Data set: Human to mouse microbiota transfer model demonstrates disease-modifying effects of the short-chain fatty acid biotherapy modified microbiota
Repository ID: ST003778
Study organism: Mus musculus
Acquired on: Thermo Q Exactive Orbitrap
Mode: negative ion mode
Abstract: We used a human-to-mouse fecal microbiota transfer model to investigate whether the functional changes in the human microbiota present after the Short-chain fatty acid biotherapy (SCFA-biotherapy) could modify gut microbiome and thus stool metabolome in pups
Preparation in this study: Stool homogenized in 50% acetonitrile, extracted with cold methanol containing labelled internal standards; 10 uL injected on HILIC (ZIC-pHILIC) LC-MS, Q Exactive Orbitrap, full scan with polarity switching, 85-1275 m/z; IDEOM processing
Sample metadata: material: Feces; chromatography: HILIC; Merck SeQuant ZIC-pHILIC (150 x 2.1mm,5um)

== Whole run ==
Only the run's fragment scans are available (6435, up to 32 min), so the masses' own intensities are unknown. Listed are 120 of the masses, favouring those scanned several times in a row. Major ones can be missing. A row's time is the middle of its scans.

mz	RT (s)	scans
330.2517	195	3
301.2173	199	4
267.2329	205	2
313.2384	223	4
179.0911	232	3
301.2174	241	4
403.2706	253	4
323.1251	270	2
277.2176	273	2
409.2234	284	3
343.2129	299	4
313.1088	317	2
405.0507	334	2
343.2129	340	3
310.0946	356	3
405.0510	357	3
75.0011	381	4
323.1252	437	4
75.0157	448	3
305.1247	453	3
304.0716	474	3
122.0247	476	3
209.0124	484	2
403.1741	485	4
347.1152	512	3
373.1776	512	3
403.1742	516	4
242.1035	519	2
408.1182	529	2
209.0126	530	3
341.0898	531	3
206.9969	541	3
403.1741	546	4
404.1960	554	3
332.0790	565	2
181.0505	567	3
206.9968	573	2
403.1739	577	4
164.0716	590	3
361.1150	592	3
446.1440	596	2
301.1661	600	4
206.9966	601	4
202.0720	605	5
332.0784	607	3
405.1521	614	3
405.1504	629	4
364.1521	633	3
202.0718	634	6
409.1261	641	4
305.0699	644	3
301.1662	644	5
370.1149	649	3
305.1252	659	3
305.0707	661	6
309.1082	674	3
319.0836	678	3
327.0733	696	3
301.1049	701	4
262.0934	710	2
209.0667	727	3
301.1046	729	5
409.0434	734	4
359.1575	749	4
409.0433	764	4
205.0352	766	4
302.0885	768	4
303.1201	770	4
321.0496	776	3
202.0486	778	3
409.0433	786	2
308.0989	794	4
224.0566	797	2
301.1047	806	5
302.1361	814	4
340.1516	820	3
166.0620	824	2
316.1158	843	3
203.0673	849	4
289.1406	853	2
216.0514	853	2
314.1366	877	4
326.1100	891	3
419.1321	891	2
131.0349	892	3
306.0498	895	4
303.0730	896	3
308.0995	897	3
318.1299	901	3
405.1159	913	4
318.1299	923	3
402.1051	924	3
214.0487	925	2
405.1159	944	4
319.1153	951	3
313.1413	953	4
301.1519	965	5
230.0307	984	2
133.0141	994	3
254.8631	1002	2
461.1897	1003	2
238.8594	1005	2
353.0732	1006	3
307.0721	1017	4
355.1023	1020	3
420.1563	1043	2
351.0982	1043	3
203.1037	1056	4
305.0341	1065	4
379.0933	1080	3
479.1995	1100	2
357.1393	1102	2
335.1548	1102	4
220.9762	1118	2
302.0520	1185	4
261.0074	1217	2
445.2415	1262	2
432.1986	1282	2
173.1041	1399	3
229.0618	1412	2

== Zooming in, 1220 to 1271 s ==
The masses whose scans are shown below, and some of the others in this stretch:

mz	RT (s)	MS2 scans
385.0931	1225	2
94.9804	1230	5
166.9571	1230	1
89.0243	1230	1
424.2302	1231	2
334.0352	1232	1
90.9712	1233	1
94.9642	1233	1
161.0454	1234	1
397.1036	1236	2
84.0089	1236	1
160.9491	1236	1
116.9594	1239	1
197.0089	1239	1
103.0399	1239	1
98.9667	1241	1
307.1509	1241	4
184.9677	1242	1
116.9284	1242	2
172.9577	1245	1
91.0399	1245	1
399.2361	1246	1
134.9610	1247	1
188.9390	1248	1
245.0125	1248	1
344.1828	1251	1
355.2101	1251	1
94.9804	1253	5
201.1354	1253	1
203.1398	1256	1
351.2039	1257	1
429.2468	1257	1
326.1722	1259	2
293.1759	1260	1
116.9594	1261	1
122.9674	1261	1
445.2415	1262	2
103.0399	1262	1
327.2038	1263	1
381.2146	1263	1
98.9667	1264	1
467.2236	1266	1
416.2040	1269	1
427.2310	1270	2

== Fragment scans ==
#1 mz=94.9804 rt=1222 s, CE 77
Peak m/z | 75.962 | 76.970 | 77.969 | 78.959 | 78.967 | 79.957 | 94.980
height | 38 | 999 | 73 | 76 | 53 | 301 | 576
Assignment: Likely inorganic or metal-containing ion. (p = 0.80)

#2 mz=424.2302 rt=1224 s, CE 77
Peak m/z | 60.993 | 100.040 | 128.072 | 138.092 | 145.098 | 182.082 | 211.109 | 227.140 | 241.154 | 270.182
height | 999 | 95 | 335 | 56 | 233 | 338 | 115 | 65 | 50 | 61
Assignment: By mass alone: 145.098 C6H13N2O2-, 138.092 C8H12NO-, 128.072 C6H10NO2-, 100.040 C4H6NO2-. Ranked ion formulas (unconfirmed): C17H34N3O9- 0.25.

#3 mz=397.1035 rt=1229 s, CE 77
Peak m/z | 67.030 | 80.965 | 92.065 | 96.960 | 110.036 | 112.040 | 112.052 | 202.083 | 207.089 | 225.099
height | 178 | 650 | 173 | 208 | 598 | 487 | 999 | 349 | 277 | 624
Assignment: Ranked ion formulas (unconfirmed): C12H21N4O9S- 0.76. If right, neutral C12H22N4O9S, [M-H]-. Assuming C12H21N4O9S-: assigned product ions: 225.099 C9H13N4O3-, 207.089 C9H11N4O2-, 202.083 C7H12N3O4-, 112.052 C4H6N3O-, 112.040 C5H6NO2-, 110.036 C4H4N3O-, 96.960 HO4S-, 80.965 HO3S-, 67.030 C3H3N2-.

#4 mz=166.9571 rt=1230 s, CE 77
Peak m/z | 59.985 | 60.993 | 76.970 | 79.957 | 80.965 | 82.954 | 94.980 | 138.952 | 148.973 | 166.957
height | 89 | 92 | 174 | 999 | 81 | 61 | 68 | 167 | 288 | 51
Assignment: Likely inorganic or metal-containing ion. (p = 0.80)

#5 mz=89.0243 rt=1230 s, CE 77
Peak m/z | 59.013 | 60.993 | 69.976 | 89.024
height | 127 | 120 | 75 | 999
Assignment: Likely formula C3H6O3 ([M-H]-, ion C3H5O3-). (p = 0.85).
Assigned peaks:
89.024 = C3H5O3- (precursor)
60.993 = CHO3- (loss of C2H4)
59.013 = C2H3O2- (loss of CH2O)
Structure candidates for C3H6O3 [M-H]-, most likely first:
oxetane-2,2-diol, OC1(O)CCO1 (0.28)
Methoxyacetic acid, COCC(=O)O (0.09)
2-(hydroxymethyl)oxiran-2-ol, OCC1(O)CO1 (0.09)
something else (0.54)

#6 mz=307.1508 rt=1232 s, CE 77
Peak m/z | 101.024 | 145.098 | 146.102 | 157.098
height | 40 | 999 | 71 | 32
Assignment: Ion formula C12H23N2O7-; adduct and structure open. (p = 1.00). Likely class: Carboxylic acids and derivatives.
Assigned peaks:
145.098 = C6H13N2O2-

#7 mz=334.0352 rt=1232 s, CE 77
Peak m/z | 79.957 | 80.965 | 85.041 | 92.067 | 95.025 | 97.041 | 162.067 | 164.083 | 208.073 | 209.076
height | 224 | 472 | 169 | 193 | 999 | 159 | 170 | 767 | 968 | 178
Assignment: Ion C10H12N3O8S-; neutral C10H13N3O8S, RDBE 6; structure open.
Assigned peaks:
208.073 = C9H10N3O3-
164.083 = C8H10N3O-
162.067 = C8H8N3O-
97.041 = C4H5N2O-
95.025 = C4H3N2O-
85.041 = C3H5N2O-
80.965 = HO3S-

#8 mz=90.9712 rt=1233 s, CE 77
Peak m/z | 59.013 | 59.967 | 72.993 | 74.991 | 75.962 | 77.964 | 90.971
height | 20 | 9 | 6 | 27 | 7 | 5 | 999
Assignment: No annotation.

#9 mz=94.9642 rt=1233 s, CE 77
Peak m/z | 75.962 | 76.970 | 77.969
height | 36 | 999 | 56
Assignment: Likely inorganic or metal-containing ion. (p = 0.80) The spectrum may be mixed.

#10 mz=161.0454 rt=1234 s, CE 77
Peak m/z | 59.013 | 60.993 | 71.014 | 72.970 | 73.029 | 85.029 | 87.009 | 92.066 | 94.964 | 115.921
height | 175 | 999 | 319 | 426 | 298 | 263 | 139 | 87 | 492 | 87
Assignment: Ion formula C6H9O5-; adduct and structure open. (p = 1.00).
Assigned peaks:
87.009 = C3H3O3- (loss of C3H6O2)
85.029 = C4H5O2- (loss of C2H4O3)
73.029 = C3H5O2- (loss of C3H4O3)
71.014 = C3H3O2- (loss of C3H6O3)
60.993 = CHO3-
59.013 = C2H3O2-

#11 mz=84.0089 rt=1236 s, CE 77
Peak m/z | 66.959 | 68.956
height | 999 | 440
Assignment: Ion formula probably C3H2NO2-.

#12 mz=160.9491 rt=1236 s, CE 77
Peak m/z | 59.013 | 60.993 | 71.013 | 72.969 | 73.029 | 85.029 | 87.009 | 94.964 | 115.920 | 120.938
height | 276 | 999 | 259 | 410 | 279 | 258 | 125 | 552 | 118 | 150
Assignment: No annotation.

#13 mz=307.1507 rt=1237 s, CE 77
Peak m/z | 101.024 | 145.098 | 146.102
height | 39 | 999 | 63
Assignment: Ion formula C12H23N2O7-; adduct and structure open. (p = 1.00). Likely class: Carboxylic acids and derivatives.
Assigned peaks:
145.098 = C6H13N2O2-

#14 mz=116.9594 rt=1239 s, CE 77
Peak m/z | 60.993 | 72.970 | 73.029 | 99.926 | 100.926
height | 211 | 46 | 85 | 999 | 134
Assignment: Likely inorganic or metal-containing ion. (p = 0.80) The spectrum may be mixed.

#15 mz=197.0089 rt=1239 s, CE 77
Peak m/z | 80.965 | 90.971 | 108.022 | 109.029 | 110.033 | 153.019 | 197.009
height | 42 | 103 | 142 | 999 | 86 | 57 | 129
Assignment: Likely formula C8H6O6 ([M-H]-, ion C8H5O6-). (p = 0.95). Likely class: Benzene and substituted derivatives.
Assigned peaks:
197.009 = C8H5O6- (precursor)
153.019 = C7H5O4- (loss of CO2)
109.029 = C6H5O2- (loss of C2O4)
108.022 = C6H4O2-•

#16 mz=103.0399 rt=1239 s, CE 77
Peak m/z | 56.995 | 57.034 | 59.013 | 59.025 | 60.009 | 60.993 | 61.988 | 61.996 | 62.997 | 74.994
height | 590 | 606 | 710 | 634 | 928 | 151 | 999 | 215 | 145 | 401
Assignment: Ion formula C4H7O3-; adduct and structure open. Much of the strong signal is not assigned to this ion. The spectrum may be mixed.

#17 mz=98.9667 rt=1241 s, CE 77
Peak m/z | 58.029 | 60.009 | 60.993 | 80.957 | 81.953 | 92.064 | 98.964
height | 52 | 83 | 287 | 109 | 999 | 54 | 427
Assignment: Losses from the precursor: H2O to 80.957.

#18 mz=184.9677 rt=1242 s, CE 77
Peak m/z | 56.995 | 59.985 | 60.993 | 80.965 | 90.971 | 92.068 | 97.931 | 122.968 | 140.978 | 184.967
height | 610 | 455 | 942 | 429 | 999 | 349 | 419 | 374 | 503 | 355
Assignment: Likely inorganic or metal-containing ion. (p = 0.80)

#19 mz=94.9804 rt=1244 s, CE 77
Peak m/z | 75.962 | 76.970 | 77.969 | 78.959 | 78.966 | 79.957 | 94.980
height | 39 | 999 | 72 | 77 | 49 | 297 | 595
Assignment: Likely inorganic or metal-containing ion. (p = 0.80)

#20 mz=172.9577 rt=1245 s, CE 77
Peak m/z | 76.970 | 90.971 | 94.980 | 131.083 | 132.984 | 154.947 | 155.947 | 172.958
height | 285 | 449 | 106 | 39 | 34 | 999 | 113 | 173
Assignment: Likely inorganic or metal-containing ion. (p = 0.80)

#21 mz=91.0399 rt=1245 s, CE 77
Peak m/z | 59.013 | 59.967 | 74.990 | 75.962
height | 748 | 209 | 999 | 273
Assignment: Likely formula C3H8O3 ([M-H]-, ion C3H7O3-). The spectrum may be mixed.

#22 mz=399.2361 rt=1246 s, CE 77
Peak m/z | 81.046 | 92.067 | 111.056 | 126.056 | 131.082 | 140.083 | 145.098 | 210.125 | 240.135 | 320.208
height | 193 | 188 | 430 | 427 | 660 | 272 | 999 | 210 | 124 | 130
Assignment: Ion formula probably C17H31N6O5-. (p = 0.58).
Assigned peaks:
320.208 = C16H26N5O2- (loss of CH5NO3)
240.135 = C11H18N3O3-
210.125 = C10H16N3O2-
145.098 = C6H13N2O2-
140.083 = C6H10N3O-
131.082 = C5H11N2O2-
126.056 = C6H8NO2-
111.056 = C5H7N2O-
81.046 = C4H5N2-

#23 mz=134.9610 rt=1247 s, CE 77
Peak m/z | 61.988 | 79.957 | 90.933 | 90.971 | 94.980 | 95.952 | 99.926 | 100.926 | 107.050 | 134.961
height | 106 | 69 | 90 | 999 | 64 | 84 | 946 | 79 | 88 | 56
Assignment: Likely inorganic or metal-containing ion. (p = 0.80)

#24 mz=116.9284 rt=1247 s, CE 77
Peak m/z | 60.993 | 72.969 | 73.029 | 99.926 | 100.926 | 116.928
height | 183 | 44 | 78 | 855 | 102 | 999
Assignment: Likely inorganic or metal-containing ion. This scan alone may not settle the call. (p = 0.78)

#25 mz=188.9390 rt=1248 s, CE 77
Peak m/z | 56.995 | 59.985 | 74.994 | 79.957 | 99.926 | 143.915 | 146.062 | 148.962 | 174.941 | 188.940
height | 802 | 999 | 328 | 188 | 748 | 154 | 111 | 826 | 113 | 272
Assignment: Likely inorganic or metal-containing ion. (p = 0.80)

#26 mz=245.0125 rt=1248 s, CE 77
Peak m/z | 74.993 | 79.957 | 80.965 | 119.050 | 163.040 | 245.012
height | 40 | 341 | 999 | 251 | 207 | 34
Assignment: Ion formula C9H9O6S-; adduct and structure open. (p = 0.99).
Assigned peaks:
245.012 = C9H9O6S- (precursor)
163.040 = C9H7O3- (loss of H2O3S)
119.050 = C8H7O-
80.965 = HO3S-

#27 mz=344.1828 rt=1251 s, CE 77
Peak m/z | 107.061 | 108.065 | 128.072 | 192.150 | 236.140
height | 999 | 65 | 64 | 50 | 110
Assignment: Ion C15H26N3O6-; neutral C15H27N3O6, RDBE 4; structure open.
Assigned peaks:
236.140 = C12H18N3O2-
192.150 = C11H18N3-
128.072 = C6H10NO2-
107.061 = C6H7N2-

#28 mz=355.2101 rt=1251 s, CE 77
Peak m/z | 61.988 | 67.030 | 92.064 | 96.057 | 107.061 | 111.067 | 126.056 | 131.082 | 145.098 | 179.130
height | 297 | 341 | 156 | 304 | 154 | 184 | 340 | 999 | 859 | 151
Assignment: Precursor ion composition C15H27N6O4-; no structure assigned.
Assigned peaks:
179.130 = C9H15N4-
145.098 = C6H13N2O2-
131.082 = C5H11N2O2-
126.056 = C6H8NO2-
111.067 = C4H7N4-
107.061 = C6H7N2-
96.057 = C4H6N3-
67.030 = C3H3N2-

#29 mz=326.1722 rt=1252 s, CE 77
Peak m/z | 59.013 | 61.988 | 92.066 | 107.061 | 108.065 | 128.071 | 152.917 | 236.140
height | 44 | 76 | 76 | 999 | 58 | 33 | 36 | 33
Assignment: Best formula C15H25N3O5 as [M-H]-; not identified further.
Assigned peaks:
107.061 = C6H7N2-
59.013 = C2H3O2-

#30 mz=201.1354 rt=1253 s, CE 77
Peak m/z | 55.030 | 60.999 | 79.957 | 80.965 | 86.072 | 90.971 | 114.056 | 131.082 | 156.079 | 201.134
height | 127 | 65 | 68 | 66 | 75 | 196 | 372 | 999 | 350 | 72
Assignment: Losses from the precursor: C2H7N to 156.079. By mass alone: 131.082 C5H11N2O2-, 114.056 C5H8NO2-, 86.072 C3H8N3-, 55.030 C2H3N2-.

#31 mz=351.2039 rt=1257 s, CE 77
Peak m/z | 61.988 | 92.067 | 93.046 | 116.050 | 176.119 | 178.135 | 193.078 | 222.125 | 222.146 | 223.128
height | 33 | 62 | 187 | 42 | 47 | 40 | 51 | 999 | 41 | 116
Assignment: Ranked ion formulas (unconfirmed): C17H27N4O4- 0.83. If right, neutral C17H28N4O4, [M-H]-. Assuming C17H27N4O4-: peaks explained: 222.146 C8H20N3O4-, 222.125 C11H16N3O2-, 193.078 C13H9N2-, 178.135 C10H16N3-, 176.119 C10H14N3-, 116.050 C8H6N-, 93.046 C5H5N2-.

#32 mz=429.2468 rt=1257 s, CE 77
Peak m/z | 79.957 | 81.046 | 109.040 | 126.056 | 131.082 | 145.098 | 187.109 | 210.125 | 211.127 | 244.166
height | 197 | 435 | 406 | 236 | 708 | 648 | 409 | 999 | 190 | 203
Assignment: By mass alone: 145.098 C6H13N2O2-, 131.082 C5H11N2O2-, 126.056 C6H8NO2-, 109.040 C5H5N2O-, 81.046 C4H5N2-. Ranked ion formulas (unconfirmed): C18H33N6O6- 0.33.

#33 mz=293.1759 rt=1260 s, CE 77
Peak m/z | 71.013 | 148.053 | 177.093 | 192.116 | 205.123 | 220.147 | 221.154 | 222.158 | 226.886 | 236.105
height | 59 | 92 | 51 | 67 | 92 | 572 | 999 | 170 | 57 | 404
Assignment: Tentatively CC(C)(C)C1=CC(O)(CCC(=O)O)C=C(C(C)(C)C)C1=O or a related isomer (C17H26O4, [M-H]-). (p = 0.50).
Assigned peaks:
236.105 = C13H16O4-•
221.154 = C14H21O2- (loss of C3H4O2)
220.147 = C14H20O2-•
205.123 = C13H17O2- (loss of C4H8O2)
71.013 = C3H3O2-
Structure candidates for C17H26O4 [M-H]-, most likely first:
CC(C)(C)C1=CC(O)(CCC(=O)O)C=C(C(C)(C)C)C1=O (0.33)
2-(3,5-ditert-butyl-4-hydroxyphenoxy)propanoic acid, CC(Oc1cc(C(C)(C)C)c(O)c(C(C)(C)C)c1)C(=O)O (0.10)
something else (0.57)

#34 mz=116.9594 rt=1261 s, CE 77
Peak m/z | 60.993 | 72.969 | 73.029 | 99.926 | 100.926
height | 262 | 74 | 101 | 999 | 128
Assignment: Likely inorganic or metal-containing ion. (p = 0.80) The spectrum may be mixed.

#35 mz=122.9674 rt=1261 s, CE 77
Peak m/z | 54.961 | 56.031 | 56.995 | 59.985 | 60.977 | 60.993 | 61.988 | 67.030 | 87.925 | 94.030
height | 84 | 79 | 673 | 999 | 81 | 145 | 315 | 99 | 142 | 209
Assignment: No annotation.

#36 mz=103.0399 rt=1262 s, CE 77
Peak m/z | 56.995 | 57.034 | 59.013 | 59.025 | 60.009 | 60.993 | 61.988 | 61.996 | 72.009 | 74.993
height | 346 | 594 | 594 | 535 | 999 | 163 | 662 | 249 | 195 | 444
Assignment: Ion formula C4H7O3-; adduct and structure open. Much of the strong signal is not assigned to this ion. The spectrum may be mixed.

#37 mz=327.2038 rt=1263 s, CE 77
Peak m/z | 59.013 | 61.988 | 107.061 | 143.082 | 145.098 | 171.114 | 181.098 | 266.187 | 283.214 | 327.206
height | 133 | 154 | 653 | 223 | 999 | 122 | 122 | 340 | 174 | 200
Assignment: Ion formula C15H27N4O4-; adduct and structure open. (p = 0.97).
Assigned peaks:
327.206 = C15H27N4O4- (precursor)
283.214 = C14H27N4O2- (loss of CO2)
266.187 = C14H24N3O2- (loss of CH3NO2)
181.098 = C9H13N2O2-
171.114 = C8H15N2O2-
145.098 = C6H13N2O2-
143.082 = C6H11N2O2-
107.061 = C6H7N2-
59.013 = C2H3O2-

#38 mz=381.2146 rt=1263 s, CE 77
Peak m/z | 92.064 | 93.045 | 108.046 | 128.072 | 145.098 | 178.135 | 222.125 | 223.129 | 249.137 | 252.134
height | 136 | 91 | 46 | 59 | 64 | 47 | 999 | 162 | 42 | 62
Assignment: By mass alone: 145.098 C6H13N2O2-, 128.072 C6H10NO2-, 93.045 C5H5N2-. Ranked ion formulas (unconfirmed): C18H29N4O5- 0.15.

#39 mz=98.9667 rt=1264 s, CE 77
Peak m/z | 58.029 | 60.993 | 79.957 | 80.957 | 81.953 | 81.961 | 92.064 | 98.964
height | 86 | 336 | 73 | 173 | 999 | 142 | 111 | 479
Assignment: Likely inorganic or metal-containing ion. (p = 0.80)

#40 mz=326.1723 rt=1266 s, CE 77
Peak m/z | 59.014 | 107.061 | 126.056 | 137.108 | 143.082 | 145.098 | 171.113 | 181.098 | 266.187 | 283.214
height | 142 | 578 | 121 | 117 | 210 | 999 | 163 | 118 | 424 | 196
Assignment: Ranked ion formulas (unconfirmed): C15H24N3O5- 0.76. Assuming C15H24N3O5-: fragment formulas: 181.098 C9H13N2O2-, 171.113 C8H15N2O2-, 145.098 C6H13N2O2-, 143.082 C6H11N2O2-, 137.108 C8H13N2-, 126.056 C6H8NO2-, 107.061 C6H7N2-, 59.014 C2H3O2-.

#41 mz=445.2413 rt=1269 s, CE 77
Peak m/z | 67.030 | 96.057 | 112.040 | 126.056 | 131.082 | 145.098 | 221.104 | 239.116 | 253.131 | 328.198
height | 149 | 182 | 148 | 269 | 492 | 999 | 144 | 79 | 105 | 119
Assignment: Ranked ion formulas (unconfirmed): C18H33N6O7- 0.50. If right, neutral C18H34N6O7, [M-H]-. Assuming C18H33N6O7-: assigned ions: 328.198 C14H26N5O4-, 253.131 C11H17N4O3-, 221.104 C10H13N4O2-, 145.098 C6H13N2O2-, 131.082 C5H11N2O2-, 126.056 C6H8NO2-, 112.040 C5H6NO2-, 96.057 C4H6N3-, 67.030 C3H3N2-.

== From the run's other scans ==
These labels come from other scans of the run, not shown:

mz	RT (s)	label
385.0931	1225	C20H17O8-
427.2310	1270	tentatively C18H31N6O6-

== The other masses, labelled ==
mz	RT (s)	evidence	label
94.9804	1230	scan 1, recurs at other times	probably an inorganic or metal-containing ion (perhaps background, or a peak's tail)
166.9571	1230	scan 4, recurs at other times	probably an inorganic or metal-containing ion (perhaps background, or a peak's tail)
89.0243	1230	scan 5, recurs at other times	probably C3H6O3 [M-H]- (perhaps background, or a peak's tail)
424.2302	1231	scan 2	no label
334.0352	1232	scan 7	C10H12N3O8S-
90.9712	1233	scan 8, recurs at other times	no label (perhaps background, or a peak's tail)
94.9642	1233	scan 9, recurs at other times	probably an inorganic or metal-containing ion (perhaps background, or a peak's tail)
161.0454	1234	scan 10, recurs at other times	C6H9O5- (perhaps background, or a peak's tail)
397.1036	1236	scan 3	no label
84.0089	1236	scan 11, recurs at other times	tentatively C3H2NO2- (perhaps background, or a peak's tail)
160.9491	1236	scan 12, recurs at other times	no label (perhaps background, or a peak's tail)
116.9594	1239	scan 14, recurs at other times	probably an inorganic or metal-containing ion (perhaps background, or a peak's tail)
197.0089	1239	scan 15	probably C8H6O6 [M-H]-
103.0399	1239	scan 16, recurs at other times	probably C4H7O3- (the spectrum may be mixed) (perhaps background, or a peak's tail)
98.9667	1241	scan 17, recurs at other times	no label (perhaps background, or a peak's tail)
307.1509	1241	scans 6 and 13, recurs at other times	C12H23N2O7- (perhaps background, or a peak's tail)
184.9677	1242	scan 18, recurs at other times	probably an inorganic or metal-containing ion (perhaps background, or a peak's tail)
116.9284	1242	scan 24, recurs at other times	probably an inorganic or metal-containing ion (perhaps background, or a peak's tail)
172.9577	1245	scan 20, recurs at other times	probably an inorganic or metal-containing ion (perhaps background, or a peak's tail)
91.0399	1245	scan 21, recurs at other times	probably C3H8O3 [M-H]- (the spectrum may be mixed) (perhaps background, or a peak's tail)
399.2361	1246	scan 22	tentatively C17H31N6O5-
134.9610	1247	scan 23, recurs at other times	probably an inorganic or metal-containing ion (perhaps background, or a peak's tail)
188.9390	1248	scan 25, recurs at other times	probably an inorganic or metal-containing ion (perhaps background, or a peak's tail)
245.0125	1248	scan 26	C9H9O6S-
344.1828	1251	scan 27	C15H26N3O6-
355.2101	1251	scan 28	C15H27N6O4-
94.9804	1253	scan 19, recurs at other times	probably an inorganic or metal-containing ion (perhaps background, or a peak's tail)
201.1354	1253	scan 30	no label
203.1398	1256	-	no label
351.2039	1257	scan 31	no label
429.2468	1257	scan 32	no label
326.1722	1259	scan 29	probably C15H25N3O5 [M-H]-
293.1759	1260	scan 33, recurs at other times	tentatively CC(C)(C)C1=CC(O)(CCC(=O)O)C=C(C(C)(C)C)C1=O or an isomer, C17H26O4 [M-H]-, usually a lab contaminant (perhaps background, or a peak's tail)
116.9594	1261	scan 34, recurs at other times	probably an inorganic or metal-containing ion (perhaps background, or a peak's tail)
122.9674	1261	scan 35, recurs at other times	no label (perhaps background, or a peak's tail)
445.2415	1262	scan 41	no label
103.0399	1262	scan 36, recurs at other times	probably C4H7O3- (the spectrum may be mixed) (perhaps background, or a peak's tail)
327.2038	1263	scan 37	C15H27N4O4-
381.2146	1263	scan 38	no label
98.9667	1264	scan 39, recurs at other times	probably an inorganic or metal-containing ion (perhaps background, or a peak's tail)
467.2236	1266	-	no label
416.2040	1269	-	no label